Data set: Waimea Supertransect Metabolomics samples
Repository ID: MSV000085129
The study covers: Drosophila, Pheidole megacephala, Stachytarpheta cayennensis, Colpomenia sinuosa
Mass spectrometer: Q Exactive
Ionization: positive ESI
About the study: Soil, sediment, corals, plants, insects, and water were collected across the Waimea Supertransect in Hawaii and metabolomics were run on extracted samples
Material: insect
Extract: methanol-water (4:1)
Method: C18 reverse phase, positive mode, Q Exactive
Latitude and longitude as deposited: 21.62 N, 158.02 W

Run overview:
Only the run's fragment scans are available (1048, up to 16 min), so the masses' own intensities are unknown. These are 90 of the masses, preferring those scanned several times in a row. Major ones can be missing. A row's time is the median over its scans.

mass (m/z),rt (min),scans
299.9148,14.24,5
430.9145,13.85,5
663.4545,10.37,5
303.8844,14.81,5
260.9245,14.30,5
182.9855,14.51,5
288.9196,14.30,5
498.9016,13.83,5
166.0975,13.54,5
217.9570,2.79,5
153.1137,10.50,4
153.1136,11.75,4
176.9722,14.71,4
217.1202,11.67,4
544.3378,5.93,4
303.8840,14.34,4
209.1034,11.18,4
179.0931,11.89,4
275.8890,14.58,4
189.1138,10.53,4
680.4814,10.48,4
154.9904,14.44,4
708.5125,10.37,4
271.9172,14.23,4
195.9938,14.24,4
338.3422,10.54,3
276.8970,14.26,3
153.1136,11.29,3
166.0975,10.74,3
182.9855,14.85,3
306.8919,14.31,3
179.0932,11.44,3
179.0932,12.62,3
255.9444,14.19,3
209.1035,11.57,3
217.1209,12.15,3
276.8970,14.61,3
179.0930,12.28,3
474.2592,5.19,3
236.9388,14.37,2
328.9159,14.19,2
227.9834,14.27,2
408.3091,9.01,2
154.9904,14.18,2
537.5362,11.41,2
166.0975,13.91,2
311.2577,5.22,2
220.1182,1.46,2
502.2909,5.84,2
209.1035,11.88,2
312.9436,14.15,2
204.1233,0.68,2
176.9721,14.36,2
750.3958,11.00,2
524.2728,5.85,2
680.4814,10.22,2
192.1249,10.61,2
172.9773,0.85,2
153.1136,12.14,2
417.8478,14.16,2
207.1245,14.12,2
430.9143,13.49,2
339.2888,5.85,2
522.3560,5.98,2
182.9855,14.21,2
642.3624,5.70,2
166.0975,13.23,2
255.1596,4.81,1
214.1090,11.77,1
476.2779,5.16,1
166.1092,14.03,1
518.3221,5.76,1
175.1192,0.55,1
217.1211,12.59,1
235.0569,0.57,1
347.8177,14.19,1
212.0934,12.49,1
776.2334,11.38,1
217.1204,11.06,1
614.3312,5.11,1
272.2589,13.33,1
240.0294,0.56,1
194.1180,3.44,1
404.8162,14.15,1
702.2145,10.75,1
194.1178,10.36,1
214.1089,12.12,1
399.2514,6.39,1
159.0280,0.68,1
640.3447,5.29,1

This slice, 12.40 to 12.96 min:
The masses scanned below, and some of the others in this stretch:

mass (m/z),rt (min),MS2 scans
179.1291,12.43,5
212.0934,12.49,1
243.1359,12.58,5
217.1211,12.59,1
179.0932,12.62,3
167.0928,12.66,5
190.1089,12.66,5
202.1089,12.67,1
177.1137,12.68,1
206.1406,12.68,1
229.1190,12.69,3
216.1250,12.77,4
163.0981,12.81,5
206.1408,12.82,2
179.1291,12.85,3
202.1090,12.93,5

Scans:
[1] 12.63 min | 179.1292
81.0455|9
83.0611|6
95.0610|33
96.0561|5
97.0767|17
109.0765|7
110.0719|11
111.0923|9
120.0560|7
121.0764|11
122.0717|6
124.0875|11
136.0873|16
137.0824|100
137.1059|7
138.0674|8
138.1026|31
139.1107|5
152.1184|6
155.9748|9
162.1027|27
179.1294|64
Assigned product ions: 138.1026 C7H12N3+, 137.0824 C6H9N4+, 95.0610 C5H7N2+. Composition C9H15N4+; not identified further. Estimated probability 0.99.

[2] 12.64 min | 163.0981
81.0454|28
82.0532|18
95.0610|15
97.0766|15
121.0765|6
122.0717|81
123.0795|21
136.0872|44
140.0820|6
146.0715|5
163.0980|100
Assigned ions: 136.0872 C7H10N3+, 122.0717 C6H8N3+, 81.0454 C4H5N2+. Composition C8H11N4+; not identified further. Estimated probability 1.00.

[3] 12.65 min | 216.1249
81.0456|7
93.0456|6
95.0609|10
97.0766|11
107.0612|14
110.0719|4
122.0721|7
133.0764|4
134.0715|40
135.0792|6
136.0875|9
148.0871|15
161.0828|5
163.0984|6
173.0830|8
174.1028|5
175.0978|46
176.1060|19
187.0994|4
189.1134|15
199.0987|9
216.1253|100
Assigned ions: 189.1134 C10H13N4+, 175.0978 C9H11N4+, 148.0871 C8H10N3+, 134.0715 C7H8N3+, 107.0612 C6H7N2+, 97.0766 C5H9N2+. Composition C11H14N5+; not identified further. Estimated probability 1.00.

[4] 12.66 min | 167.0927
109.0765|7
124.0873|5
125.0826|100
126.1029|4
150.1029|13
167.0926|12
Peaks explained: 125.0826 C5H9N4+, 109.0765 C6H9N2+. Likely formula C7H10N4O ([M+H]+, ion C7H11N4O+). Estimated probability 0.90. Class: Organonitrogen compounds.
Candidates for C7H10N4O [M+H]+, with the chance of each: 0.09 CC(=O)Nc1nc(C)nc(C)n1 (in silico); 0.05 CC(=O)Nc1nnc(C)c(C)n1 (in silico); 0.04 N-(4-amino-2-methylpyrimidin-5-yl)acetamide, CC(=O)Nc1cnc(C)nc1N; 0.82 something else

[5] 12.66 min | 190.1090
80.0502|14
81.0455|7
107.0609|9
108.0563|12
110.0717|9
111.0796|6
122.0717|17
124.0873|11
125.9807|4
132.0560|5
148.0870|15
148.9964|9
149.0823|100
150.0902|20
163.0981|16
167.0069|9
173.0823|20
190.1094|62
Assigned product ions: 173.0823 C9H9N4+, 149.0823 C7H9N4+. Composition C9H12N5+; not identified further. Estimated probability 0.99.

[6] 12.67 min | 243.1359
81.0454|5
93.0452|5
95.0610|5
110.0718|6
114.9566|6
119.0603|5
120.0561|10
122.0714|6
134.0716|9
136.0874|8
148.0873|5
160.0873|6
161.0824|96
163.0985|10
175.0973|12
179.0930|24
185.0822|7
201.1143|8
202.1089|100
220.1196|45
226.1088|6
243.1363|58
Composition C12H15N6+; not identified further. This ion alone may not settle the call. Estimated probability 0.97.

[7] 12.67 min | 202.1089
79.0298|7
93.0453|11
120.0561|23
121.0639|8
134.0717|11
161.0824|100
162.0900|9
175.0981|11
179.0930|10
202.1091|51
Peaks explained: 175.0981 C9H11N4+, 161.0824 C8H9N4+, 134.0717 C7H8N3+, 120.0561 C6H6N3+, 93.0453 C5H5N2+, 79.0298 C4H3N2+. Composition C10H12N5+; not identified further. Estimated probability 0.99.

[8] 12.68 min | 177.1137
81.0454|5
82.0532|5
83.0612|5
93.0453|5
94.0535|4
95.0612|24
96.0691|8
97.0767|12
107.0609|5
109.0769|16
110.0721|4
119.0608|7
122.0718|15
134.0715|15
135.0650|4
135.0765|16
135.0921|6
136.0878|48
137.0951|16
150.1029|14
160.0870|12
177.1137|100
Fragments: 136.0878 C7H10N3+, 134.0715 C7H8N3+, 109.0769 C6H9N2+, 95.0612 C5H7N2+. Composition C9H13N4+; not identified further. Estimated probability 1.00.

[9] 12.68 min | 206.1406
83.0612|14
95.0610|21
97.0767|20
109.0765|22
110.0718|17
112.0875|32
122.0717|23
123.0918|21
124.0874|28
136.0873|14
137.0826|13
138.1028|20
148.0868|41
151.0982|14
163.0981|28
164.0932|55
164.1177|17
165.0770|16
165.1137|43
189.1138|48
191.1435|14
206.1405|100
Peaks explained: 189.1138 C10H13N4+, 165.1137 C8H13N4+, 164.0932 C7H10N5+, 148.0868 C8H10N3+. Composition C10H16N5+; not identified further. Estimated probability 0.97.

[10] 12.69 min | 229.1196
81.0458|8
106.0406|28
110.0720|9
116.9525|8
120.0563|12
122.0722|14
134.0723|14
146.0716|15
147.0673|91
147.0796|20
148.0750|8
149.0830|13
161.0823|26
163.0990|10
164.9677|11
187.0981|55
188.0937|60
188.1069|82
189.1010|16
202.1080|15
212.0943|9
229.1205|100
Composition C11H13N6+; not identified further. This ion alone may not settle the call. Estimated probability 0.93.

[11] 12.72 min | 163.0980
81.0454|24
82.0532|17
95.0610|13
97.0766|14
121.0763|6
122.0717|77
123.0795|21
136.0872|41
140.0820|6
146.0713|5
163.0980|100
Fragments: 136.0872 C7H10N3+, 122.0717 C6H8N3+. Composition C8H11N4+; not identified further. Estimated probability 1.00.

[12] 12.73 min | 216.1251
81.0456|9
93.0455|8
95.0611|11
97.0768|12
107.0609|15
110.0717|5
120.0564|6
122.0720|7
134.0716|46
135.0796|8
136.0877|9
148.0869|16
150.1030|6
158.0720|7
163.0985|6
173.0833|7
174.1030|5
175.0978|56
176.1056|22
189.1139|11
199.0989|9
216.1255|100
Peaks explained: 175.0978 C9H11N4+, 148.0869 C8H10N3+, 134.0716 C7H8N3+, 107.0609 C6H7N2+. Composition C11H14N5+; not identified further. Estimated probability 1.00.

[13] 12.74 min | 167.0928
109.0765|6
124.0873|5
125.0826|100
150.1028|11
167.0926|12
Assigned ions: 125.0826 C5H9N4+, 124.0873 C6H10N3+, 109.0765 C6H9N2+. Composition C7H11N4O+; not identified further. Estimated probability 0.92.

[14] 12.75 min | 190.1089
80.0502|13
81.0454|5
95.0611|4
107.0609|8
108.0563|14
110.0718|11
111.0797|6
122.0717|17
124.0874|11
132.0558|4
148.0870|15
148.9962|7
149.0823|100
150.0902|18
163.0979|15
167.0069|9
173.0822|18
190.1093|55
Fragment formulas: 173.0822 C9H9N4+, 163.0979 C8H11N4+, 149.0823 C7H9N4+, 148.0870 C8H10N3+, 122.0717 C6H8N3+, 108.0563 C5H6N3+. Composition C9H12N5+; not identified further. Estimated probability 0.99.

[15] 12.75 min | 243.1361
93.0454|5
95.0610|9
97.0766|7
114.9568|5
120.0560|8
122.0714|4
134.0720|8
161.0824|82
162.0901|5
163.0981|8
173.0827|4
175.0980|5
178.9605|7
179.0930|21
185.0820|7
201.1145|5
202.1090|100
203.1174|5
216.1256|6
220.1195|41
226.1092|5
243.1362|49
Composition C12H15N6+; not identified further. This ion alone may not settle the call. Estimated probability 0.97.

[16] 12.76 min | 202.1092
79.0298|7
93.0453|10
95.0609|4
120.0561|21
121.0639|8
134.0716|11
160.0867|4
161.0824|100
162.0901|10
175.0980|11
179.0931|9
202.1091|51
Peaks explained: 175.0980 C9H11N4+, 161.0824 C8H9N4+, 134.0716 C7H8N3+, 120.0561 C6H6N3+, 93.0453 C5H5N2+, 79.0298 C4H3N2+. Composition C10H12N5+; not identified further. Estimated probability 0.99.

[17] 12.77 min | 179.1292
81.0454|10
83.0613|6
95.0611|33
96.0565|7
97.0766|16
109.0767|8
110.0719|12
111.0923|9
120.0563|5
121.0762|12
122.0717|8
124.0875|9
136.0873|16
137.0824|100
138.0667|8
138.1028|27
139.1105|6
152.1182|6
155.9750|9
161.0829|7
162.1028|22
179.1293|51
Assigned product ions: 138.1028 C7H12N3+, 137.0824 C6H9N4+, 95.0611 C5H7N2+. Composition C9H15N4+; not identified further. Estimated probability 0.99.

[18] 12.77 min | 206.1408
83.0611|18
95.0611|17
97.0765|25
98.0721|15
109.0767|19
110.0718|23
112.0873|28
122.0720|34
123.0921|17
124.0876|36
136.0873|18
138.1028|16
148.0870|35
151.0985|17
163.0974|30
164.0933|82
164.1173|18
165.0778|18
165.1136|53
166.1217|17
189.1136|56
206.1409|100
Assigned ions: 189.1136 C10H13N4+, 165.1136 C8H13N4+, 164.0933 C7H10N5+. Composition C10H16N5+; not identified further. Estimated probability 0.97.

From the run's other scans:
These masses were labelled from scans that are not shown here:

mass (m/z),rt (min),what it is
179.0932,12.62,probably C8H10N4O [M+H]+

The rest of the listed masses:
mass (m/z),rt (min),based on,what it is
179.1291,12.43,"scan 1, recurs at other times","C9H15N4+ (perhaps background, or a peak's tail)"
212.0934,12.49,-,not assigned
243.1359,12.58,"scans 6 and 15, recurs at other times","probably C12H15N6+ (perhaps background, or a peak's tail)"
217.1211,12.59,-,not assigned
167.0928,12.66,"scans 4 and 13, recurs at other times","probably C7H10N4O [M+H]+ (perhaps background, or a peak's tail)"
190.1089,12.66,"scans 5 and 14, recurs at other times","C9H12N5+ (perhaps background, or a peak's tail)"
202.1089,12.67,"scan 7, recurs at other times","C10H12N5+ (perhaps background, or a peak's tail)"
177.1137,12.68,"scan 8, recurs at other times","C9H13N4+ (perhaps background, or a peak's tail)"
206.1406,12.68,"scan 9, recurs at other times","C10H16N5+ (perhaps background, or a peak's tail)"
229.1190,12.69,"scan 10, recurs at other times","probably C11H13N6+ (perhaps background, or a peak's tail)"
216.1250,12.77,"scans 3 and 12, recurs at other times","C11H14N5+ (perhaps background, or a peak's tail)"
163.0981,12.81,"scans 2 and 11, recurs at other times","C8H11N4+ (perhaps background, or a peak's tail)"
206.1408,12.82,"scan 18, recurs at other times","C10H16N5+ (perhaps background, or a peak's tail)"
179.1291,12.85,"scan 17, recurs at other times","C9H15N4+ (perhaps background, or a peak's tail)"
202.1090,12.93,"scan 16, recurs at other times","C10H12N5+ (perhaps background, or a peak's tail)"